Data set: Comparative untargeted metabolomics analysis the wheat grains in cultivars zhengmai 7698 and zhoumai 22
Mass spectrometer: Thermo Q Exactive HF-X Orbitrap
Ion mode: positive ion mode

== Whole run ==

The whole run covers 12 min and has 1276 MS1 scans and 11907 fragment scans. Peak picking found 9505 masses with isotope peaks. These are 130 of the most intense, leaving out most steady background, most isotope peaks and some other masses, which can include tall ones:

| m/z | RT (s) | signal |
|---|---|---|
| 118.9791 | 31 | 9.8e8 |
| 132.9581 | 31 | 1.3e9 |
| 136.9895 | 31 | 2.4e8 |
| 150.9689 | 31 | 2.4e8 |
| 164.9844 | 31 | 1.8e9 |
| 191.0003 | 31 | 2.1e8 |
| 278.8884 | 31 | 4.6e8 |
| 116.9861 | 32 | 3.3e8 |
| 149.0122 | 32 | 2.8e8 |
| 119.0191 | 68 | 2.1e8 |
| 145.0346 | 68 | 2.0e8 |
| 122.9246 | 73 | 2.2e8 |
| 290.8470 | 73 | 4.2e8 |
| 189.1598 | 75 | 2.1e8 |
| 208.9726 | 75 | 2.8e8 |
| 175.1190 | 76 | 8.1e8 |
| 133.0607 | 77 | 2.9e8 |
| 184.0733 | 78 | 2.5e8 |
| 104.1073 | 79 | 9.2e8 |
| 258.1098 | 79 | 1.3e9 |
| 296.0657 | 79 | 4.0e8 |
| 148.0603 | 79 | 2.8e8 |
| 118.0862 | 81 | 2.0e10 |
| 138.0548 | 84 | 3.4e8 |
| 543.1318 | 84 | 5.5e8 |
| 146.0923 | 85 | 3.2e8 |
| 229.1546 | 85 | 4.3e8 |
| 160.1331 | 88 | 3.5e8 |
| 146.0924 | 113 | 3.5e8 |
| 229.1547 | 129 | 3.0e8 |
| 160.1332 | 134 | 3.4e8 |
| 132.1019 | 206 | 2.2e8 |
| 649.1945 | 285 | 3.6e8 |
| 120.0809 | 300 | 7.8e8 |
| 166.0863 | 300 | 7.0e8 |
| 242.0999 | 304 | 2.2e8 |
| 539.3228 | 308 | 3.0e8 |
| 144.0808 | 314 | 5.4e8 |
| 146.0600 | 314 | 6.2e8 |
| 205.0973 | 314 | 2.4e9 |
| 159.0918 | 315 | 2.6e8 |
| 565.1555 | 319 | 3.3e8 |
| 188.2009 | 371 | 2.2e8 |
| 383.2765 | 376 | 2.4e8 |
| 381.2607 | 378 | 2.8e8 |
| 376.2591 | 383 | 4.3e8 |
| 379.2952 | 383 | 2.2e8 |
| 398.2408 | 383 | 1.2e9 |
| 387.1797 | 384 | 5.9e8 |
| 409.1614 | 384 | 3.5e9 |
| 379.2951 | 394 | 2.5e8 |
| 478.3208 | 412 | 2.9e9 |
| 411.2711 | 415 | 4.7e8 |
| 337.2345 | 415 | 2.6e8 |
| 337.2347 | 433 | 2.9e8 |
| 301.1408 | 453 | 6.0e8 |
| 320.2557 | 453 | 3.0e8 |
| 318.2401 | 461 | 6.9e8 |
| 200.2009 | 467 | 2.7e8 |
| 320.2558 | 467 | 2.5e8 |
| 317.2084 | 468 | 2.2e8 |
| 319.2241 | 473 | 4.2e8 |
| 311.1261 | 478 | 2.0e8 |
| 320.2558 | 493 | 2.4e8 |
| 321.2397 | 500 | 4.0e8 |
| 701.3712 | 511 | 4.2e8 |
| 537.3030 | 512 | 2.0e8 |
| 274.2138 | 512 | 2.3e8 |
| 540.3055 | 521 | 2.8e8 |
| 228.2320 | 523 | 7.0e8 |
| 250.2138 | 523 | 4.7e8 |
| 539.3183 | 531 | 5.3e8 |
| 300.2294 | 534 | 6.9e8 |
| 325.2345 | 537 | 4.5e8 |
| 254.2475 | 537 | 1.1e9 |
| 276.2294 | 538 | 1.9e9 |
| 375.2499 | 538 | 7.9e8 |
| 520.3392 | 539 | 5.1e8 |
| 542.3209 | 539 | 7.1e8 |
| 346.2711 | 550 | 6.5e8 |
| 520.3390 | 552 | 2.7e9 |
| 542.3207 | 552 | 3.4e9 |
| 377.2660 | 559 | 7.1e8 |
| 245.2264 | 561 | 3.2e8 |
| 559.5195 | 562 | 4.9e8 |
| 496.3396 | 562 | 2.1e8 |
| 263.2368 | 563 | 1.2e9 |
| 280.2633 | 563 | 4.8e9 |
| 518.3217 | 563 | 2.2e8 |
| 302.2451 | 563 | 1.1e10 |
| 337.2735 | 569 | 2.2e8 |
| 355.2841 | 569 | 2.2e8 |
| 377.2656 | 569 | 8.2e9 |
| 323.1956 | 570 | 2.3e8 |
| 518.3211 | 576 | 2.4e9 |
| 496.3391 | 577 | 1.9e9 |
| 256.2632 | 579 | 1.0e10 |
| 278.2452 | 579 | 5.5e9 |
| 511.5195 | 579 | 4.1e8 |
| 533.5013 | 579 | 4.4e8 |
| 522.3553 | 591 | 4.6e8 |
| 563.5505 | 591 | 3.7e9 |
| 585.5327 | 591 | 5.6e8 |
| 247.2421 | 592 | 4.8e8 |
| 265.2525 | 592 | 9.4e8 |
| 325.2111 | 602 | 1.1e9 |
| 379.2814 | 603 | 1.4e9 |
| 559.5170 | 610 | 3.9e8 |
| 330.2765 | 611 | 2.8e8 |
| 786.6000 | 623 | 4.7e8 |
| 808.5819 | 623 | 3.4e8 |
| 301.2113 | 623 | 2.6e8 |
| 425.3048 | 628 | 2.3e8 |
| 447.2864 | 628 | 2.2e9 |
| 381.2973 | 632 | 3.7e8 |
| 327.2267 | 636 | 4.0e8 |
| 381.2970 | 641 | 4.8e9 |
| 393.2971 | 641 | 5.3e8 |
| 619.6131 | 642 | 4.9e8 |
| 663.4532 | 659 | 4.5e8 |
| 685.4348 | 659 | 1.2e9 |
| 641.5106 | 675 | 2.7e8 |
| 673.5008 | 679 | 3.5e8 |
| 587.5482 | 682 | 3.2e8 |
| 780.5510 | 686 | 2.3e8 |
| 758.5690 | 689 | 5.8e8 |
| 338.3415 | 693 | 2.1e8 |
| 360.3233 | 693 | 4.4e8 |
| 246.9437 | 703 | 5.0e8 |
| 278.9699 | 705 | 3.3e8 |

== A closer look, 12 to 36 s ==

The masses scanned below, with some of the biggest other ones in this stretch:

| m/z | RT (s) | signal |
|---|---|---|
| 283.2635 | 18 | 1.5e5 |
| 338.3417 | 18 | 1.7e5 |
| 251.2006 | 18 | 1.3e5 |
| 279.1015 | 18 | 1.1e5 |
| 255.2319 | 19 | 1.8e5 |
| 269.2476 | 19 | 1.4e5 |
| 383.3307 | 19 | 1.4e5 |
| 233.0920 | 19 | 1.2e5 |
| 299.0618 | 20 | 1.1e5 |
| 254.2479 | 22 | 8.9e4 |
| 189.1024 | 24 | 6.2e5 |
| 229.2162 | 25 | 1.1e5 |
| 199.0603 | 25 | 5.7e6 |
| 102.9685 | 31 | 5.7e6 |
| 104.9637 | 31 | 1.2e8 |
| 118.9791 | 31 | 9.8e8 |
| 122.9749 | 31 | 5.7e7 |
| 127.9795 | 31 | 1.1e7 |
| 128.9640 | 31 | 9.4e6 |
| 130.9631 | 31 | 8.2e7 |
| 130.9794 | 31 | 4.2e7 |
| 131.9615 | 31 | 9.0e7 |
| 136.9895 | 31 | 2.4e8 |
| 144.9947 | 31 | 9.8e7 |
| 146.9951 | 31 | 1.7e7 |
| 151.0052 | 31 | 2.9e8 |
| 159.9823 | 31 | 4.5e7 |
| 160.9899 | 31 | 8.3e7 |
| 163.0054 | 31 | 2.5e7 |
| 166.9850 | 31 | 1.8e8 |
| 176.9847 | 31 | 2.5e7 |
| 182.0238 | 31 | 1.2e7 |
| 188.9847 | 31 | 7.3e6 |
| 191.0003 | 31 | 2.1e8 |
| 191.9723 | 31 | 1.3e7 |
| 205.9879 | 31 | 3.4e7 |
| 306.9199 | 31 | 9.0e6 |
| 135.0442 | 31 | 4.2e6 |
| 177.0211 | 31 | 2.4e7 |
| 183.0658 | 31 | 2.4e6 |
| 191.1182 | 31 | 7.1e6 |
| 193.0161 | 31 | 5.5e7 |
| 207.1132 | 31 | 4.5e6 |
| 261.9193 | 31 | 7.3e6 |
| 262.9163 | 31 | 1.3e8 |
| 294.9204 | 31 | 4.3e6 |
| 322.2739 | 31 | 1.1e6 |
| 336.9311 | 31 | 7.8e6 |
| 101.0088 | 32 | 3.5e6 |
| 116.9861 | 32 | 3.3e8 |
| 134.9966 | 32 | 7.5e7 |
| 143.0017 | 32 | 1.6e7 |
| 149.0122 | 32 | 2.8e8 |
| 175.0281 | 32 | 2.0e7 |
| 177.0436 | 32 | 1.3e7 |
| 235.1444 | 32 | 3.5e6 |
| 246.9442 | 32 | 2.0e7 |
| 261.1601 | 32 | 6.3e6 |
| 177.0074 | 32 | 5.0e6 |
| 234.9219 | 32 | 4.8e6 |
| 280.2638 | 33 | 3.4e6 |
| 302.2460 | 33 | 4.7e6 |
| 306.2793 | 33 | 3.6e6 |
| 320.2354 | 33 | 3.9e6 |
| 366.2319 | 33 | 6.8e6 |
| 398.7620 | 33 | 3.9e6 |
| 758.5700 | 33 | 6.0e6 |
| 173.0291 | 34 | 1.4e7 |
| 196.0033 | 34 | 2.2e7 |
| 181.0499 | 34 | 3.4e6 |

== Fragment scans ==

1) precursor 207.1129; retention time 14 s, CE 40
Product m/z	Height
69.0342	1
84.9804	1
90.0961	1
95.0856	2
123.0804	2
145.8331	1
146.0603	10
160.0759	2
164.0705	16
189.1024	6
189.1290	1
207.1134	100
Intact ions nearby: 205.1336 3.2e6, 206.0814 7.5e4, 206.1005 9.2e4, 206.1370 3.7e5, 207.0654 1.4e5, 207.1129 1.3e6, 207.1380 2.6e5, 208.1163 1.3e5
Likely formula C11H14N2O2 ([M+H]+, ion C11H15N2O2+). Confidence 0.98.
Peaks: m/z 207.1134 C11H15N2O2+ (precursor) | m/z 189.1024 C11H13N2O+ | m/z 164.0705 C9H10NO2+ | m/z 160.0759 C10H10NO+ | m/z 146.0603 C9H8NO+ | m/z 123.0804 C8H11O+ | m/z 95.0856 C7H11+ | m/z 69.0342 C4H5O+

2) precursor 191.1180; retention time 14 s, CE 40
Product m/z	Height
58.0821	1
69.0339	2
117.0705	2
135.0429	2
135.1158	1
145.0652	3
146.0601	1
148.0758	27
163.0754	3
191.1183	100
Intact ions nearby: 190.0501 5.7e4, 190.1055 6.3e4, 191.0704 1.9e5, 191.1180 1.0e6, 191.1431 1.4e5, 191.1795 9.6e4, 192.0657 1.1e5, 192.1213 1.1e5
Composition C11H15N2O+; not identified further. Confidence 1.00. Class: Lupin alkaloids. Possibly formed in the source.
Peaks: m/z 191.1183 C11H15N2O+ (precursor) | m/z 148.0758 C9H10NO+ | m/z 146.0601 C9H8NO+ | m/z 145.0652 C10H9O+ | m/z 117.0705 C9H9+ | m/z 69.0339 C4H5O+

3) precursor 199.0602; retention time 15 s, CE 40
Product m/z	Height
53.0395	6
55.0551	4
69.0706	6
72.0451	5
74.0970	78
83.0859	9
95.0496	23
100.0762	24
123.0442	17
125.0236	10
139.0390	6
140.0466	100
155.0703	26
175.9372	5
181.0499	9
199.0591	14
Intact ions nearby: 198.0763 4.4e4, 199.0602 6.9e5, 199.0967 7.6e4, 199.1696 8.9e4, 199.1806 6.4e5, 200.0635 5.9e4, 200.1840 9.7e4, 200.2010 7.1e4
Likely Syringic acid, COc1cc(C(=O)O)cc(OC)c1O (C9H10O5, [M+H]+). Confidence 0.76. Class: Benzene and substituted derivatives. The spectrum may be mixed.
Peaks: m/z 199.0591 C9H11O5+ (precursor) | m/z 181.0499 C9H9O4+ | m/z 155.0703 C8H11O3+ | m/z 140.0466 C7H8O3+• | m/z 139.0390 C7H7O3+ | m/z 125.0236 C6H5O3+ | m/z 123.0442 C7H7O2+ | m/z 95.0496 C6H7O+ | m/z 83.0859 C6H11+ | m/z 69.0706 C5H9+ | m/z 55.0551 C4H7+ | m/z 53.0395 C4H5+
Possible structures for C9H10O5 [M+H]+ (probability): Syringic acid, COc1cc(C(=O)O)cc(OC)c1O: 0.76 | 3-Hydroxy-4,5-dimethoxybenzoic acid, COc1cc(C(=O)O)cc(O)c1OC: 0.05 | something else: 0.19

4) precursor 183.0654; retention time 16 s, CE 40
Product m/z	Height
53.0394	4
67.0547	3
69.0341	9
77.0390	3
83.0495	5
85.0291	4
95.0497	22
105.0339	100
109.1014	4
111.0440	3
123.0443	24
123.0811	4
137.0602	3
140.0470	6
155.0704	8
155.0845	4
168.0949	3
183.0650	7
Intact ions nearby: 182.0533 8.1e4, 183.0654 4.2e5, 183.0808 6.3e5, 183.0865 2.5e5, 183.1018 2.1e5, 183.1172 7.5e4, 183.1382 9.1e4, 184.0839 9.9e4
Likely formula C9H10O4 ([M+H]+, ion C9H11O4+). Confidence 0.98.
Peaks: m/z 183.0650 C9H11O4+ (precursor) | m/z 155.0704 C8H11O3+ | m/z 123.0443 C7H7O2+ | m/z 105.0339 C7H5O+ | m/z 95.0497 C6H7O+ | m/z 85.0291 C4H5O2+ | m/z 83.0495 C5H7O+ | m/z 69.0341 C4H5O+

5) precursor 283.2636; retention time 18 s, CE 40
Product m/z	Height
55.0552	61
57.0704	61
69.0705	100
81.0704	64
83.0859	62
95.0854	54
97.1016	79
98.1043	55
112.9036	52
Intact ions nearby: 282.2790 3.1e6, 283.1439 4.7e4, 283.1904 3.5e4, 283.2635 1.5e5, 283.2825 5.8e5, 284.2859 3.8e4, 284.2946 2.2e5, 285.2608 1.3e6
Composition C18H35O2+; not identified further. Confidence 0.99. Class: Fatty Acyls.
Peaks: m/z 97.1016 C7H13+ | m/z 95.0854 C7H11+ | m/z 83.0859 C6H11+ | m/z 81.0704 C6H9+ | m/z 69.0705 C5H9+ | m/z 57.0704 C4H9+ | m/z 55.0552 C4H7+
Possible structures for C18H34O2 [M+H]+ (probability): 8E-Hexadecenyl acetate, CCCCCCCC=CCCCCCCCOC(C)=O: 0.21 | something else: 0.79

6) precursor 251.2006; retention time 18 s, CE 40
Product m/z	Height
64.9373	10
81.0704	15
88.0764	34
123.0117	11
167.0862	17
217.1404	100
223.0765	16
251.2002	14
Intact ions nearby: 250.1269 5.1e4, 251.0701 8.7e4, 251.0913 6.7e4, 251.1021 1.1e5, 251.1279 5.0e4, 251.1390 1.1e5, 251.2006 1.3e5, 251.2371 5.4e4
Fragments with one fitting formula: 81.0704 C6H9+. No confident formula. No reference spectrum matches. The spectrum may be mixed.

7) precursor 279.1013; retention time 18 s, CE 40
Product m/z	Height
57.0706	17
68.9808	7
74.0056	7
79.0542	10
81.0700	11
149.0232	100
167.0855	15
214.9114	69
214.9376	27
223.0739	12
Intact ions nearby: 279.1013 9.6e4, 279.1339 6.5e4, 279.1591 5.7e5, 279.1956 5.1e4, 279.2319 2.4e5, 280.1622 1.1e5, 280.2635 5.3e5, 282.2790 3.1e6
Composition C18H15O3+; not identified further. This scan alone may not settle the call. Confidence 0.96. The spectrum may be mixed.
Peaks: m/z 167.0855 C13H11+ | m/z 149.0232 C8H5O3+ | m/z 81.0700 C6H9+ | m/z 79.0542 C6H7+

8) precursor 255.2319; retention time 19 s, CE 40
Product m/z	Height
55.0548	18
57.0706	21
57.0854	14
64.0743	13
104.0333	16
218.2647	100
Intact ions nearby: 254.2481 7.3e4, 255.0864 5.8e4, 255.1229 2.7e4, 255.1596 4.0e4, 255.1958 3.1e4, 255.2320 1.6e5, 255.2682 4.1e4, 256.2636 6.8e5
Composition C16H31O2+; not identified further. This scan alone may not settle the call. Some main peaks are unassigned, so the spectrum may be mixed. The spectrum may be mixed.

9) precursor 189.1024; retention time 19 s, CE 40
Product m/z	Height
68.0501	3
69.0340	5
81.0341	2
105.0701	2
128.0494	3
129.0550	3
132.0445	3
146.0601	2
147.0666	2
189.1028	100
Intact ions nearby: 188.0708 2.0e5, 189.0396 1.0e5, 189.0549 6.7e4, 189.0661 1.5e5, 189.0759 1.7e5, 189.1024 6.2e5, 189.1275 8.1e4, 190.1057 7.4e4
Tentative composition C11H13N2O+. Possibly formed in the source. Confidence 0.83. The spectrum may be mixed.
Peaks: m/z 189.1028 C11H13N2O+ (precursor) | m/z 146.0601 C9H8NO+ | m/z 132.0445 C8H6NO+ | m/z 128.0494 C9H6N+ | m/z 105.0701 C8H9+ | m/z 81.0341 C5H5O+ | m/z 69.0340 C4H5O+ | m/z 68.0501 C4H6N+

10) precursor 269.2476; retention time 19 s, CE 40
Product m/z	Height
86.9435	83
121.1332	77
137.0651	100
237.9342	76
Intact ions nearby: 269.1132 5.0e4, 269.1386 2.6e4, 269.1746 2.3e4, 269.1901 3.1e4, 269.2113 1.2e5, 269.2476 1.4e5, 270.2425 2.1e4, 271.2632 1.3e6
Tentative composition C17H33O2+. Some main peaks are unassigned, so the spectrum may be mixed. The spectrum may be mixed.

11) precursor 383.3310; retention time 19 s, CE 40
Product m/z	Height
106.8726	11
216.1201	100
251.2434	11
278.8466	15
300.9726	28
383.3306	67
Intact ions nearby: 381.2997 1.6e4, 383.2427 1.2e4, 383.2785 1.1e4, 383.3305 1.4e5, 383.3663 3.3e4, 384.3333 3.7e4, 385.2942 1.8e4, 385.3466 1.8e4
Tentative composition C27H43O+. This scan alone may not settle the call. Some main peaks are unassigned, so the spectrum may be mixed.

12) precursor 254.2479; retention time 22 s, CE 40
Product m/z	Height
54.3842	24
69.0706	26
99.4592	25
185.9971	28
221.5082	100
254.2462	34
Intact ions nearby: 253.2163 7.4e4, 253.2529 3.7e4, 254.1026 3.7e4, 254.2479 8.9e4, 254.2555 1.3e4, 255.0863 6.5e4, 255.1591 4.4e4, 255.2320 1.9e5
Tentative composition C16H32NO+. This ion alone may not settle the call. Some main peaks are unassigned, so the spectrum may be mixed.

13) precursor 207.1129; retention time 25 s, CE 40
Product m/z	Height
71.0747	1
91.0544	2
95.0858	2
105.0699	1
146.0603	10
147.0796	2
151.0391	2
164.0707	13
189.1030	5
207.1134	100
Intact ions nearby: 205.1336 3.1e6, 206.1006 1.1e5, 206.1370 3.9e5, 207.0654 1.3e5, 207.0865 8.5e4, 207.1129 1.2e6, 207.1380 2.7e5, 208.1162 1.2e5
Likely formula C11H14N2O2 ([M+H]+, ion C11H15N2O2+). Confidence 0.97.
Peaks: m/z 207.1134 C11H15N2O2+ (precursor) | m/z 189.1030 C11H13N2O+ | m/z 164.0707 C9H10NO2+ | m/z 146.0603 C9H8NO+ | m/z 105.0699 C8H9+ | m/z 95.0858 C7H11+ | m/z 91.0544 C7H7+

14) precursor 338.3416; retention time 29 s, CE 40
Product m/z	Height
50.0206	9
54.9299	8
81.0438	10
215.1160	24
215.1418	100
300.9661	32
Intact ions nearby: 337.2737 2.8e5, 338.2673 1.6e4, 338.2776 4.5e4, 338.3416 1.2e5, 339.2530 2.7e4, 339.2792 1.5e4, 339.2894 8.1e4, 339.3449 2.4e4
Composition C22H44NO+; not identified further. This scan alone may not settle the call. Some main peaks are unassigned, so the spectrum may be mixed.

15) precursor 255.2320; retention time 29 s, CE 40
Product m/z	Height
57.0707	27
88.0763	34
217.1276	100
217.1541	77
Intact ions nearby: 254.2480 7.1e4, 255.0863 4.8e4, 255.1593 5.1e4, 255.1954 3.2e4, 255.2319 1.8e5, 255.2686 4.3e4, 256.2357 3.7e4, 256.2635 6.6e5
Composition C16H31O2+; not identified further. This scan alone may not settle the call. Some main peaks are unassigned, so the spectrum may be mixed. The spectrum may be mixed.

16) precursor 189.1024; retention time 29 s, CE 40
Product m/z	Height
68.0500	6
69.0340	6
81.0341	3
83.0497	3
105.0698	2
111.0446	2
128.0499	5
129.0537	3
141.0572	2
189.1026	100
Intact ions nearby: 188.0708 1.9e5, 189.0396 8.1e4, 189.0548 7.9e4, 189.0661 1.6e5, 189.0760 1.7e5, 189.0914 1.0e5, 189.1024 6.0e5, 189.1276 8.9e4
Tentative composition C11H13N2O+. Possibly formed in the source. Confidence 0.83. The spectrum may be mixed.
Peaks: m/z 189.1026 C11H13N2O+ (precursor) | m/z 141.0572 C10H7N+• | m/z 128.0499 C9H6N+ | m/z 105.0698 C8H9+ | m/z 83.0497 C5H7O+ | m/z 81.0341 C5H5O+ | m/z 69.0340 C4H5O+ | m/z 68.0500 C4H6N+

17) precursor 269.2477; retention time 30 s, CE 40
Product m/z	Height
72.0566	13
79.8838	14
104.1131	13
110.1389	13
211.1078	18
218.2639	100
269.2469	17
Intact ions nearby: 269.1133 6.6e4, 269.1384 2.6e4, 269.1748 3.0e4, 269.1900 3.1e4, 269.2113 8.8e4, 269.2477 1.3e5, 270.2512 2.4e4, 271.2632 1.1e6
Tentative composition C17H33O2+. This scan alone may not settle the call. Some main peaks are unassigned, so the spectrum may be mixed. The spectrum may be mixed.

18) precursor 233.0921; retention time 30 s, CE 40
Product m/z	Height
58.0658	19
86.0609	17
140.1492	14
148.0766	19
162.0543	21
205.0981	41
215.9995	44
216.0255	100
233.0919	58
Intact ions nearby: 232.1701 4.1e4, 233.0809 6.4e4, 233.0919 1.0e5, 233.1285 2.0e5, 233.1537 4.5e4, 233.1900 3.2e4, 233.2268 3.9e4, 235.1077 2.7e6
Tentative composition C12H13N2O3+. The spectrum may be mixed.

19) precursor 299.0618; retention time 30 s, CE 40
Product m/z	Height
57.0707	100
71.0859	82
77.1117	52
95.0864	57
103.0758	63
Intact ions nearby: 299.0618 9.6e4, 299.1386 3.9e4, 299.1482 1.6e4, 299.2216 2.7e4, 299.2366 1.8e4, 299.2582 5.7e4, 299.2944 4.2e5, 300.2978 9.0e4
Tentative composition C12H16N2O3PS+. Confidence 0.54. The spectrum may be mixed.
Peaks: m/z 95.0864 C7H11+ | m/z 71.0859 C5H11+ | m/z 57.0707 C4H9+

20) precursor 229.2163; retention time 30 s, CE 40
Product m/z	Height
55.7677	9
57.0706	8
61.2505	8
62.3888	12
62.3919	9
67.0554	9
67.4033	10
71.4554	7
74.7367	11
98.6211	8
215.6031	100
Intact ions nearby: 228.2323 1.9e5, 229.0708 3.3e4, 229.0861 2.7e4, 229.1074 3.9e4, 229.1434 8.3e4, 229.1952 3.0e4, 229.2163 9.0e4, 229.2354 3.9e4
Composition C14H29O2+; not identified further. This scan alone may not settle the call. Some main peaks are unassigned, so the spectrum may be mixed. The spectrum may be mixed.

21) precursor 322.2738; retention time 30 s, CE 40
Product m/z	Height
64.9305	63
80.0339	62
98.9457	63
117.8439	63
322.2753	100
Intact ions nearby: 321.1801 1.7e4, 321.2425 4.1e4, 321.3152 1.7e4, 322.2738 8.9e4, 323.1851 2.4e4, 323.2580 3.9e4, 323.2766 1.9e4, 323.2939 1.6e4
Tentative composition C20H36NO2+. Some main peaks are unassigned, so the spectrum may be mixed.

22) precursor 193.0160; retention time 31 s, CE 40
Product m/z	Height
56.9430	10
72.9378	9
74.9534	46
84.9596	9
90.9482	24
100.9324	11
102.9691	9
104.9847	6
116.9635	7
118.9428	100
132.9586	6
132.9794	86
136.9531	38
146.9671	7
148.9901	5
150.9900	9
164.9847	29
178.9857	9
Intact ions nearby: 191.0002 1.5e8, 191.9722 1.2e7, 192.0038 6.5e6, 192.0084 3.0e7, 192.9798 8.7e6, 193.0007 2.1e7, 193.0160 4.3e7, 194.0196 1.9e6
Reads as inorganic or metal-containing ion. Confidence 0.80.

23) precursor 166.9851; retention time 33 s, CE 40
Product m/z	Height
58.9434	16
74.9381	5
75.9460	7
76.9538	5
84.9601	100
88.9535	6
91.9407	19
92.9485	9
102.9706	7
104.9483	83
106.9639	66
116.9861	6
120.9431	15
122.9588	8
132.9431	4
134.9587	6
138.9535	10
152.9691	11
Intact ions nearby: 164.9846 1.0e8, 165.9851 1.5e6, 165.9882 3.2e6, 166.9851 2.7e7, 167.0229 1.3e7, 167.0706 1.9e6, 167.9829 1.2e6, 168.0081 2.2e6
Reads as inorganic or metal-containing ion. Confidence 0.80.

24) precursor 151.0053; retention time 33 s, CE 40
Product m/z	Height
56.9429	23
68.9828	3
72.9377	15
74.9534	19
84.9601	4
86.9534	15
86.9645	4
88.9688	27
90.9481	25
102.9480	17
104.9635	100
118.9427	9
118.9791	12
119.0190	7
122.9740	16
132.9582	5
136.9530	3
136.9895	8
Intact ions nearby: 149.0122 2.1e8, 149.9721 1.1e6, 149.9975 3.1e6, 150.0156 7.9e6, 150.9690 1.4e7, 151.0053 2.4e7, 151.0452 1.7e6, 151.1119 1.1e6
Reads as inorganic or metal-containing ion. Confidence 0.80.

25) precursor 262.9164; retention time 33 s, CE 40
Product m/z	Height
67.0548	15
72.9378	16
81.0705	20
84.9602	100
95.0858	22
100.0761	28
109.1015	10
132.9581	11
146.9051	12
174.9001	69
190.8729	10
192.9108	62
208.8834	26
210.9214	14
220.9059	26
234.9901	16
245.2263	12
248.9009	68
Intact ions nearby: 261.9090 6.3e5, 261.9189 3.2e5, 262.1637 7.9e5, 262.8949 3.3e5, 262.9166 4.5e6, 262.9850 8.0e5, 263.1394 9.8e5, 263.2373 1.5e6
Reads as inorganic or metal-containing ion. Confidence 0.80. The spectrum may be mixed.

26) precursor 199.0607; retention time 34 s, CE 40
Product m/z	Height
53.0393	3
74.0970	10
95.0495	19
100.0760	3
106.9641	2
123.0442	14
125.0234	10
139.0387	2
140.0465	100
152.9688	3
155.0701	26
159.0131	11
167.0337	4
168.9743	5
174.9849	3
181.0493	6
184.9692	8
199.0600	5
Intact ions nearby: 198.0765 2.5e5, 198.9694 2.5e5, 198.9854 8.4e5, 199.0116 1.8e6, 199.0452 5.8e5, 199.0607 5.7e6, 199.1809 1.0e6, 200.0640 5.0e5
Likely Syringic acid, COc1cc(C(=O)O)cc(OC)c1O (C9H10O5, [M+H]+). Confidence 0.79. Class: Benzene and substituted derivatives.
Peaks: m/z 199.0600 C9H11O5+ (precursor) | m/z 181.0493 C9H9O4+ | m/z 167.0337 C8H7O4+ | m/z 155.0701 C8H11O3+ | m/z 140.0465 C7H8O3+• | m/z 125.0234 C6H5O3+ | m/z 123.0442 C7H7O2+ | m/z 95.0495 C6H7O+
Possible structures for C9H10O5 [M+H]+ (probability): Syringic acid, COc1cc(C(=O)O)cc(OC)c1O: 0.79 | something else: 0.21

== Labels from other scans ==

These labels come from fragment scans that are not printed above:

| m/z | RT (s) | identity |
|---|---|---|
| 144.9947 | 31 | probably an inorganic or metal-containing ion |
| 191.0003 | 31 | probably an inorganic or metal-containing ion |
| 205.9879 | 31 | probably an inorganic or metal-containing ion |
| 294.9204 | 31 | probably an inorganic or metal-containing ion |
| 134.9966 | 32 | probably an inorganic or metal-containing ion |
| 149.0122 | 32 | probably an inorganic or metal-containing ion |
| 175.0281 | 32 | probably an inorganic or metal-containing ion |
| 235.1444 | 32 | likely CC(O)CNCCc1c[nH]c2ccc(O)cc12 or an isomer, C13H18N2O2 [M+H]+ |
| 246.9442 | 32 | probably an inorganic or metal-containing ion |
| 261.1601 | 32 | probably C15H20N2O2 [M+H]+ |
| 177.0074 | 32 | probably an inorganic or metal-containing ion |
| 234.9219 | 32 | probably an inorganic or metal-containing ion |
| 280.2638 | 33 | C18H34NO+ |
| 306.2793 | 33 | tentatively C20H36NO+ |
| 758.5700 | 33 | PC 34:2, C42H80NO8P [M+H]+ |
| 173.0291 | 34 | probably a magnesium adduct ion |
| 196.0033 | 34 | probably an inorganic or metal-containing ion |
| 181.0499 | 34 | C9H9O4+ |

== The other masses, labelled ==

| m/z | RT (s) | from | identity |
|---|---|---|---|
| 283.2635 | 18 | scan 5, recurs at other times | C18H35O2+ (perhaps background, or a peak's tail) |
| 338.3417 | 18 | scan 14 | probably C22H44NO+ (the spectrum may be mixed) |
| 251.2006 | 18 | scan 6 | unassigned |
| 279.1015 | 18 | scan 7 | probably C18H15O3+ (the spectrum may be mixed) |
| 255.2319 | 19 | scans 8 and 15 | probably C16H31O2+ (the spectrum may be mixed) |
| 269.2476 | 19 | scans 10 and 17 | tentatively C17H33O2+ (the spectrum may be mixed) |
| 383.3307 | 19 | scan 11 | tentatively C27H43O+ (the spectrum may be mixed) |
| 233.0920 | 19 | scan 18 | tentatively C12H13N2O3+ (the spectrum may be mixed) |
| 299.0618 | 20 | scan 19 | tentatively C12H16N2O3PS+ (the spectrum may be mixed) |
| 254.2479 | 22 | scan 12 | tentatively C16H32NO+ (the spectrum may be mixed) |
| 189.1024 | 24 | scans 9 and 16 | tentatively C11H13N2O+ (the spectrum may be mixed) |
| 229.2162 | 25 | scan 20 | probably C14H29O2+ (the spectrum may be mixed) |
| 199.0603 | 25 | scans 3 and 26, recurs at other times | likely Syringic acid, C9H10O5 [M+H]+ (the spectrum may be mixed) (perhaps background, or a peak's tail) |
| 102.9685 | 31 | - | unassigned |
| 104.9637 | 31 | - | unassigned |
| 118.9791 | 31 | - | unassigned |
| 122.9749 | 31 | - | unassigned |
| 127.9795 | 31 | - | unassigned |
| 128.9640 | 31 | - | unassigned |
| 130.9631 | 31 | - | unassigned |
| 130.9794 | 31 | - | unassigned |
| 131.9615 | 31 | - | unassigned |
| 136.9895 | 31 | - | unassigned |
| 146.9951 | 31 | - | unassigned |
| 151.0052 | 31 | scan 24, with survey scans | probably an isotope peak of 149.0122 |
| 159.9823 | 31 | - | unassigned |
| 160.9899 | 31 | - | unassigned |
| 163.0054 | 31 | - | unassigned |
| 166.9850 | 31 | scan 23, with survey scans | probably an isotope peak of 164.9844 |
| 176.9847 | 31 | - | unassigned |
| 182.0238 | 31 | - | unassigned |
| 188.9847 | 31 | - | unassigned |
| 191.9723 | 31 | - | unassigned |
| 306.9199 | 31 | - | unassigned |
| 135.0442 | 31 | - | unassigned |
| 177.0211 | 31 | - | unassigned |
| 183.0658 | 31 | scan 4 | probably C9H10O4 [M+H]+ |
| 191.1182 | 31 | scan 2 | C11H15N2O+ |
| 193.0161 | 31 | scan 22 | probably an inorganic or metal-containing ion |
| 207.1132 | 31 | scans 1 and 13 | probably C11H14N2O2 [M+H]+ |
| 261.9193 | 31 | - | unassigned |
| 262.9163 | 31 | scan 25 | probably an inorganic or metal-containing ion |
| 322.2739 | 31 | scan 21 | tentatively C20H36NO2+ (the spectrum may be mixed) |
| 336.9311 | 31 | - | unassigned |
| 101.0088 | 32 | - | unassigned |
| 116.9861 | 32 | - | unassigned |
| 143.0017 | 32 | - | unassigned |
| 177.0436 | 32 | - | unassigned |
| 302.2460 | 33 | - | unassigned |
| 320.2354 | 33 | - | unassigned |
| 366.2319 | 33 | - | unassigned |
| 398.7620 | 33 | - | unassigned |